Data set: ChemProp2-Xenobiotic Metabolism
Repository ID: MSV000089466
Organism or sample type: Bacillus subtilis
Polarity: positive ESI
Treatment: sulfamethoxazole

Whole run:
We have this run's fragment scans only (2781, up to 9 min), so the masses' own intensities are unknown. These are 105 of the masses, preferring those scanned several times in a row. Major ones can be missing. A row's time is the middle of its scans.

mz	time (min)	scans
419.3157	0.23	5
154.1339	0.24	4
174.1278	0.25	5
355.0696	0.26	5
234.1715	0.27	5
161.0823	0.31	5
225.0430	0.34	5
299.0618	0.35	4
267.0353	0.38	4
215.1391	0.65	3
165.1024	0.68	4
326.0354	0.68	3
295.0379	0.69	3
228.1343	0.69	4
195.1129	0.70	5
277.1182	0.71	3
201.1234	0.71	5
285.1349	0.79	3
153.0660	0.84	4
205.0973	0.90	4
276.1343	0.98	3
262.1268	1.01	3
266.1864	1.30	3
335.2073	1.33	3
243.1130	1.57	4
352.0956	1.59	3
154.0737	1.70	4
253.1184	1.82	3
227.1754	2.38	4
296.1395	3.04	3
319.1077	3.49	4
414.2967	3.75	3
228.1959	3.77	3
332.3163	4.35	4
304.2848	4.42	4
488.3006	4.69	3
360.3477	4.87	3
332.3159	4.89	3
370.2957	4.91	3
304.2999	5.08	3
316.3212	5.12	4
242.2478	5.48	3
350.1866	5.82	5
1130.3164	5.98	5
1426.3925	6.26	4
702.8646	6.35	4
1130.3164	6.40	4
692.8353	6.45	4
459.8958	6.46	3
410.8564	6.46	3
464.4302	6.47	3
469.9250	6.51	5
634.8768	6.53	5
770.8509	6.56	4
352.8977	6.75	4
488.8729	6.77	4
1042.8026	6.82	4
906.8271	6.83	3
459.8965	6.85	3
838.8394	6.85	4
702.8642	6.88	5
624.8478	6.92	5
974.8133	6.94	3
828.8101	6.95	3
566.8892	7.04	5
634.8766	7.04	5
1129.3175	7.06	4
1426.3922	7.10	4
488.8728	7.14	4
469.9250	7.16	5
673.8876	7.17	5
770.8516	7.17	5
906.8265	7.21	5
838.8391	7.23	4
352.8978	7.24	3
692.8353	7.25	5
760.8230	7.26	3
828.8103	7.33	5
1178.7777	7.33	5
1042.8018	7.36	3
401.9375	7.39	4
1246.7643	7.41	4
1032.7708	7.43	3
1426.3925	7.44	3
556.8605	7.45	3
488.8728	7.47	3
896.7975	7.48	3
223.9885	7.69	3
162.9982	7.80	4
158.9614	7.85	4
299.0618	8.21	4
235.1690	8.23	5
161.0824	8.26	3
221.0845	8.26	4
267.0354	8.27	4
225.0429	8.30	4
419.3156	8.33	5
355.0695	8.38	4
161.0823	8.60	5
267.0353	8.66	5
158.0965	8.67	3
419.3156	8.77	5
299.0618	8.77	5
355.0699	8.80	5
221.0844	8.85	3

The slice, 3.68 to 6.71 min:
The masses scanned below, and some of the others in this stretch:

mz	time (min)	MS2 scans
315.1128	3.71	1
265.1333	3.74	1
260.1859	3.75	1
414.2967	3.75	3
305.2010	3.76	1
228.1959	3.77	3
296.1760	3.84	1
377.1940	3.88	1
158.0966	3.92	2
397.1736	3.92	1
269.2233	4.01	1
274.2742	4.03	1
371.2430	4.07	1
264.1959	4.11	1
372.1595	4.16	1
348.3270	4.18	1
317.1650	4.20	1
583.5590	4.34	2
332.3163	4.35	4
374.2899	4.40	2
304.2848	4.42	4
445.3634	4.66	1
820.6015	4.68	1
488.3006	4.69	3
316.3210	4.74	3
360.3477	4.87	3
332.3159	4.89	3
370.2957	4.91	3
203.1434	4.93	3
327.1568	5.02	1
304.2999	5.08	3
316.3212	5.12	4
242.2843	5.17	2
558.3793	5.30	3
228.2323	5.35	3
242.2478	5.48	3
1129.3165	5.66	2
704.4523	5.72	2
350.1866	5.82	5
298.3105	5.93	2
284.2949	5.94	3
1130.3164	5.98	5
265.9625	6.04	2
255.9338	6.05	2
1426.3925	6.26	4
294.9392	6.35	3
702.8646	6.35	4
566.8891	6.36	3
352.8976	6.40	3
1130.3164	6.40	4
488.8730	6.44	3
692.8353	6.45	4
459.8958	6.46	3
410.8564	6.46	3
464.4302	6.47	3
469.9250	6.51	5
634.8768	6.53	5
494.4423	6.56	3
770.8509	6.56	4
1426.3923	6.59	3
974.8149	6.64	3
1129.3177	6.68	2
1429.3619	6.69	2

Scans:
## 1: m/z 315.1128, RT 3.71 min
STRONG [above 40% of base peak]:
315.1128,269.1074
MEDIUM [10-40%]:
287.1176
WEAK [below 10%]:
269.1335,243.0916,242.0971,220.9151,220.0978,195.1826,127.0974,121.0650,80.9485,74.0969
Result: C20H15N2O2+; most likely C20H14N2O2 as [M+H]+. No structure assigned.
Peaks:
m/z 243.0916 C17H11N2+ loss of C3H4O2
m/z 269.1074 C19H13N2+ loss of CH2O2
m/z 287.1176 C19H15N2O+ loss of CO
m/z 315.1128 C20H15N2O2+ precursor
Candidates for C20H14N2O2 [M+H]+, with the chance of each:
O=C(O)c1cc2c([nH]c3ccccc32)c(C=Cc2ccccc2)n1: 0.49
C=C(c1ccccc1)c1nc(C(=O)O)cc2c1[nH]c1ccccc12: 0.07
something else: 0.44

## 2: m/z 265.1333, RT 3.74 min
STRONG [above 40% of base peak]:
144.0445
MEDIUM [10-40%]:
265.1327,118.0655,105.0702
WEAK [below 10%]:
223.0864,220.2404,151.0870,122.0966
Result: C17H17N2O+; most likely C17H16N2O as [M+H]+. No structure assigned. Likely class: Indoles and derivatives.
Peaks:
m/z 105.0702 C8H9+
m/z 118.0655 C8H8N+
m/z 144.0445 C9H6NO+
m/z 265.1327 C17H17N2O+ precursor

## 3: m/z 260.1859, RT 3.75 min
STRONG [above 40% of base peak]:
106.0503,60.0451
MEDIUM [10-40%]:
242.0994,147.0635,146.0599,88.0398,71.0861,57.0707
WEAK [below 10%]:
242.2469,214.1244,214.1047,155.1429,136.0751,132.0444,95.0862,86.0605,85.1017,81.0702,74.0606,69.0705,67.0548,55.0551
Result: Ion formula C13H26NO4+; adduct and structure open.
Peaks:
m/z 57.0707 C4H9+
m/z 60.0451 C2H6NO+
m/z 71.0861 C5H11+
m/z 74.0606 C3H8NO+
m/z 81.0702 C6H9+
m/z 85.1017 C6H13+
m/z 88.0398 C3H6NO2+
m/z 95.0862 C7H11+
m/z 106.0503 C3H8NO3+
m/z 155.1429 C10H19O+

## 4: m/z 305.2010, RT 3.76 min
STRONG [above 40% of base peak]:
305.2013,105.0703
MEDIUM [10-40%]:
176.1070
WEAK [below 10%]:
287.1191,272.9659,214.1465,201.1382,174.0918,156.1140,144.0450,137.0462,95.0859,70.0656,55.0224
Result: Ion formula probably C21H25N2+.
Peaks:
m/z 70.0656 C4H8N+
m/z 95.0859 C7H11+
m/z 105.0703 C8H9+
m/z 201.1382 C13H17N2+
m/z 305.2013 C21H25N2+ precursor

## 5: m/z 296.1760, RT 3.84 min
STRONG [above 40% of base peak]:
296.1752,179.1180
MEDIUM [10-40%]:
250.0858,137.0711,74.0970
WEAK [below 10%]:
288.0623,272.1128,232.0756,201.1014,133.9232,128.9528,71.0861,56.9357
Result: C18H22N3O+; most likely C18H21N3O as [M+H]+. No structure assigned. Likely class: Indoles and derivatives.
Peaks:
m/z 71.0861 C5H11+
m/z 74.0970 C4H12N+
m/z 137.0711 C7H9N2O+
m/z 179.1180 C10H15N2O+
m/z 296.1752 C18H22N3O+ precursor
Candidates for C18H21N3O [M+H]+, with the chance of each:
COc1nc(CC(C)C)cnc1Cc1c[nH]c2ccccc12: 0.20
Cc1nc(CC(C)C)c(=O)[nH]c1Cc1c[nH]c2ccccc12 (in silico): 0.07
CC(C)C(C)c1ncc(Cc2c[nH]c3ccccc23)[nH]c1=O (in silico): 0.05
something else: 0.68

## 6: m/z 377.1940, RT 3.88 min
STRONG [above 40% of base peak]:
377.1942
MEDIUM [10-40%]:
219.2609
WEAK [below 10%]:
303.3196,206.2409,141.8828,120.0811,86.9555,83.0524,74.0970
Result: Fragments with one fitting formula: 120.0811 C8H10N+, 74.0970 C4H12N+. Commonly read as 120.0811 (phenylalanine immonium), though other structures fit.

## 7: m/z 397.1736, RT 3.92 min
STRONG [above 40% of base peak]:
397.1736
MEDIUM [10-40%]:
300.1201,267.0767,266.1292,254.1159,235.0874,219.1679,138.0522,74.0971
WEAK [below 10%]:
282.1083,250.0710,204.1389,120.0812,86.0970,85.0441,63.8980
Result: C20H26N2NaO5+; most likely C20H26N2O5 as [M+Na]+. No structure assigned. Likely class: Carboxylic acids and derivatives.
Peaks:
m/z 74.0971 C4H12N+
m/z 86.0970 C5H12N+
m/z 120.0812 C8H10N+
m/z 138.0522 C5H9NNaO2+
m/z 204.1389 C13H18NO+
m/z 250.0710 C12H12NO5+
m/z 254.1159 C14H17NNaO2+
m/z 266.1292 C16H19NaO2+•
m/z 397.1736 C20H26N2NaO5+ precursor
Candidates for C20H26N2O5 [M+Na]+, with the chance of each:
CC(C)CC(=O)C(=O)NC(Cc1ccccc1)C(=O)N1CCCC1C(=O)O (in silico): 0.07
CCC(C)C(=O)C(=O)NC(Cc1ccccc1)C(=O)N1CCCC1C(=O)O (in silico): 0.06
something else: 0.87

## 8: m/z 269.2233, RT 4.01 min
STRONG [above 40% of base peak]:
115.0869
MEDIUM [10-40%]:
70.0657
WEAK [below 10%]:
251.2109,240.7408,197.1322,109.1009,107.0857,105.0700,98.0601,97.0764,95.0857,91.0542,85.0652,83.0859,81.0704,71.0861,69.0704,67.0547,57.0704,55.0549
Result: Ion formula probably C15H29N2O2+.
Peaks:
m/z 57.0704 C4H9+
m/z 70.0657 C4H8N+
m/z 81.0704 C6H9+
m/z 105.0700 C8H9+
m/z 115.0869 C5H11N2O+

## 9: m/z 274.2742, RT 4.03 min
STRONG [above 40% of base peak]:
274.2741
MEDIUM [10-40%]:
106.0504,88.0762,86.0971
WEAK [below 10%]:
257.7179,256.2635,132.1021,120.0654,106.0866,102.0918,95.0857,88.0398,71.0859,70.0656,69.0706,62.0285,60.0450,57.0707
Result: Ion formula C16H36NO2+; adduct and structure open.
Peaks:
m/z 57.0707 C4H9+
m/z 69.0706 C5H9+
m/z 71.0859 C5H11+
m/z 95.0857 C7H11+
m/z 256.2635 C16H34NO+ loss of H2O
m/z 274.2741 C16H36NO2+ precursor

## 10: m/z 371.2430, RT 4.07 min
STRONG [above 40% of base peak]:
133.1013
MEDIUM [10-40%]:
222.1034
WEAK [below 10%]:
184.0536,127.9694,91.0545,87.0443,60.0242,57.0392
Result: Ion formula probably C20H35O6+.
Peaks:
m/z 87.0443 C4H7O2+
m/z 91.0545 C7H7+
m/z 133.1013 C10H13+

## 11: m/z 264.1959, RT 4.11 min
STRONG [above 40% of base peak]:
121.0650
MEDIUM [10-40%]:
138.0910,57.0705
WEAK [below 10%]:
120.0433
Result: N-[2-(4-hydroxyphenyl)ethyl]octanamide, CCCCCCCC(=O)NCCc1ccc(O)cc1; C16H25NO2, [M+H]+. No standard was run.
Peaks:
m/z 57.0705 C4H9+ (*CCCC)
m/z 121.0650 C8H9O+
m/z 138.0910 C8H12NO+
Candidates for C16H25NO2 [M+H]+, with the chance of each:
N-[2-(4-hydroxyphenyl)ethyl]octanamide, CCCCCCCC(=O)NCCc1ccc(O)cc1: 0.92
something else: 0.08

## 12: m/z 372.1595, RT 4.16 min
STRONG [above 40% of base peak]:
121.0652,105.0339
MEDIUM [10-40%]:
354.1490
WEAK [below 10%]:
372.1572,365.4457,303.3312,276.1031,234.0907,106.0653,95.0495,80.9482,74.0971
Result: C24H22NO3+; most likely C24H21NO3 as [M+H]+. No structure assigned.
Peaks:
m/z 74.0971 C4H12N+
m/z 105.0339 C7H5O+
m/z 106.0653 C7H8N+
m/z 121.0652 C8H9O+
m/z 354.1490 C24H20NO2+ loss of H2O
m/z 372.1572 C24H22NO3+ precursor
Candidates for C24H21NO3 [M+H]+, with the chance of each:
3-hydroxy-3-phenacyl-1-(2-phenylethyl)indol-2-one, O=C(CC1(O)C(=O)N(CCc2ccccc2)c2ccccc21)c1ccccc1: 0.19
3-hydroxy-1-[(4-methylphenyl)methyl]-3-phenacylindol-2-one, Cc1ccc(CN2C(=O)C(O)(CC(=O)c3ccccc3)c3ccccc32)cc1: 0.04
O=C(C(C=NCCc1ccc(O)cc1)=C(O)c1ccccc1)c1ccccc1: 0.03
something else: 0.74

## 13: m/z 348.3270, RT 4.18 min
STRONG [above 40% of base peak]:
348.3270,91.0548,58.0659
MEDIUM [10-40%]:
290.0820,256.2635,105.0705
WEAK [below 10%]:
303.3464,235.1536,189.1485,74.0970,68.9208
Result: C23H42NO+; most likely C23H42NO as [M]+. No structure assigned.
Peaks:
m/z 58.0659 C3H8N+
m/z 74.0970 C4H12N+
m/z 91.0548 C7H7+
m/z 105.0705 C8H9+
m/z 256.2635 C16H34NO+ loss of C7H8
m/z 348.3270 C23H42NO+ precursor
Candidates for C23H42NO [M]+, with the chance of each:
C[N+](C)(CCCCCCCCCCCCCCO)Cc1ccccc1 (in silico): 0.18
something else: 0.82

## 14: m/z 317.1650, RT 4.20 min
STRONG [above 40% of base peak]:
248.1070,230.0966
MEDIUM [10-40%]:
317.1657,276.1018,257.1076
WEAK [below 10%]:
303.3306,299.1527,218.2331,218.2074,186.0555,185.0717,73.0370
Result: C21H21N2O+; most likely C21H20N2O as [M+H]+. No structure assigned.
Peaks:
m/z 185.0717 C11H9N2O+
m/z 230.0966 C17H12N+ loss of C4H9NO
m/z 248.1070 C17H14NO+ loss of C4H7N
m/z 257.1076 C18H13N2+ loss of C3H8O
m/z 317.1657 C21H21N2O+ precursor

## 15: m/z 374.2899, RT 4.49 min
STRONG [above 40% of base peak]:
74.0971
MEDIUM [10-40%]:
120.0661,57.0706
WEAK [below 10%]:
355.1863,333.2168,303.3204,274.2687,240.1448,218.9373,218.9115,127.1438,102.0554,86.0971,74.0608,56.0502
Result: C20H40NO5+; most likely C20H39NO5 as [M+H]+. No structure assigned. Likely class: Carboxylic acids and derivatives.
Peaks:
m/z 57.0706 C4H9+
m/z 74.0608 C3H8NO+
m/z 74.0971 C4H12N+
m/z 120.0661 C4H10NO3+

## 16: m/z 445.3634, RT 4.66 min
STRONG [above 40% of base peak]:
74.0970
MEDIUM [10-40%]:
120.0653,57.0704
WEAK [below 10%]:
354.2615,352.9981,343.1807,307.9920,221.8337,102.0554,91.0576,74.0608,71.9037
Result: Candidate ion formulas, none certain: C24H49N2O5+, score 0.52. Under C24H49N2O5+: fragment formulas: 120.0653 C4H10NO3+, 74.0970 C4H12N+, 74.0608 C3H8NO+, 57.0704 C4H9+.

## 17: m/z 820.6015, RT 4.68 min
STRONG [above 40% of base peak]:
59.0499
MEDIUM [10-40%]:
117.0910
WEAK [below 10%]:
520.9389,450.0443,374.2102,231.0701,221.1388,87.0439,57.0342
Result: Fragments with one fitting formula: 117.0910 C6H13O2+, 87.0439 C4H7O2+.

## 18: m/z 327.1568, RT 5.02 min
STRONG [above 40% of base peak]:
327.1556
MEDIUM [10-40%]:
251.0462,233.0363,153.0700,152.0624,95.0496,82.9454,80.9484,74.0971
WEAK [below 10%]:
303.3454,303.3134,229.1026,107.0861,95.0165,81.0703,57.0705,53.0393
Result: Ion formula probably C18H24NaO4+. This ion alone may not settle the call.

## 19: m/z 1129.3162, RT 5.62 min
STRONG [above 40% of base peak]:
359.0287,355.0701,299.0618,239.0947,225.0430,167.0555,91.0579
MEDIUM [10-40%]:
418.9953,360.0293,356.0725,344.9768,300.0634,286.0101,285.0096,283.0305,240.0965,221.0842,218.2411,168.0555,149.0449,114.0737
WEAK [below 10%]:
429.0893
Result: Reads as siloxane background ion.

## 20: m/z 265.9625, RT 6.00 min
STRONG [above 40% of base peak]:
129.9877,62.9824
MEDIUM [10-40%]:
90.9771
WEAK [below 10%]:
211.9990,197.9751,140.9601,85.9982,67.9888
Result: Reads as inorganic or metal-containing ion.

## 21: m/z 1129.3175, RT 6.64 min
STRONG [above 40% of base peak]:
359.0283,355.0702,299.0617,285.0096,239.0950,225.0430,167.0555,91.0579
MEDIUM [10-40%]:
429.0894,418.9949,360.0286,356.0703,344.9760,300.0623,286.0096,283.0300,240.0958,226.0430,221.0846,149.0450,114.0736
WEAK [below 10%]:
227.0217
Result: Reads as siloxane background ion.

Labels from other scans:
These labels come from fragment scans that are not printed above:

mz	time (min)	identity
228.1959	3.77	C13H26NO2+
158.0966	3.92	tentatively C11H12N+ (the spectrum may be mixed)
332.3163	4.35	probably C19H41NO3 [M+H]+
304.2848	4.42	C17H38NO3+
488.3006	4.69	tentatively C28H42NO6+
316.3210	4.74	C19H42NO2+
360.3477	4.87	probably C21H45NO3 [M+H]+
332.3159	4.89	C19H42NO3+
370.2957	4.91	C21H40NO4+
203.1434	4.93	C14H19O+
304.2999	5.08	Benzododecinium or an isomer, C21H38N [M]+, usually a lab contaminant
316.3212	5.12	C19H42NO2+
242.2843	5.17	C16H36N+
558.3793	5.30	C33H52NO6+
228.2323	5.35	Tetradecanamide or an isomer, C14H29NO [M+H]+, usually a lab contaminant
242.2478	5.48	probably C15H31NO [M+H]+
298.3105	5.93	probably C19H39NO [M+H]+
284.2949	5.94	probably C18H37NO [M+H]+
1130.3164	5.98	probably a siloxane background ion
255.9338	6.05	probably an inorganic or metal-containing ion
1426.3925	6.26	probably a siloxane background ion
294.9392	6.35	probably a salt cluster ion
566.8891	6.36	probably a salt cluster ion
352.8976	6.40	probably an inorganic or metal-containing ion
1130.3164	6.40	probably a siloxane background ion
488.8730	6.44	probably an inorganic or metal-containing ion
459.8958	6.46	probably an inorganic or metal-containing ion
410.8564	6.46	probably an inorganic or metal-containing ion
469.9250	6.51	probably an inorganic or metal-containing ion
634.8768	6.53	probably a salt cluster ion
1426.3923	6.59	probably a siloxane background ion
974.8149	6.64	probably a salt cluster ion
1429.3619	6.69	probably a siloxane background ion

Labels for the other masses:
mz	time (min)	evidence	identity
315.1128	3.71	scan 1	probably C20H14N2O2 [M+H]+
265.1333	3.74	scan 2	probably C17H16N2O [M+H]+
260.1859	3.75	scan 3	C13H26NO4+
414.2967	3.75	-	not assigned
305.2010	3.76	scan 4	tentatively C21H25N2+
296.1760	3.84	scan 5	probably C18H21N3O [M+H]+
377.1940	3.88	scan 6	not assigned
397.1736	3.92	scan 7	probably C20H26N2O5 [M+Na]+
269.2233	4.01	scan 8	tentatively C15H29N2O2+
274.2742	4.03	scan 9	C16H36NO2+
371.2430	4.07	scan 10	tentatively C20H35O6+
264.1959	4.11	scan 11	N-[2-(4-hydroxyphenyl)ethyl]octanamide, C16H25NO2 [M+H]+
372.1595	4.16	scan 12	probably C24H21NO3 [M+H]+
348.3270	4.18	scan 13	probably C23H42NO [M]+
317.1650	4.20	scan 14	probably C21H20N2O [M+H]+
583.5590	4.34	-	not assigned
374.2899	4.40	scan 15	probably C20H39NO5 [M+H]+
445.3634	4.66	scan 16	not assigned
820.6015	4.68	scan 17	not assigned
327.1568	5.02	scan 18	tentatively C18H24NaO4+
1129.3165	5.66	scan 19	probably a siloxane background ion
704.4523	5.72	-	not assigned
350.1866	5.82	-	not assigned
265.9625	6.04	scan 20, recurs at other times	probably an inorganic or metal-containing ion (perhaps background, or a peak's tail)
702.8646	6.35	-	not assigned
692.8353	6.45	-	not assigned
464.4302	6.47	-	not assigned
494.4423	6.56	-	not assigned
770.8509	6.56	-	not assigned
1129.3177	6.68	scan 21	probably a siloxane background ion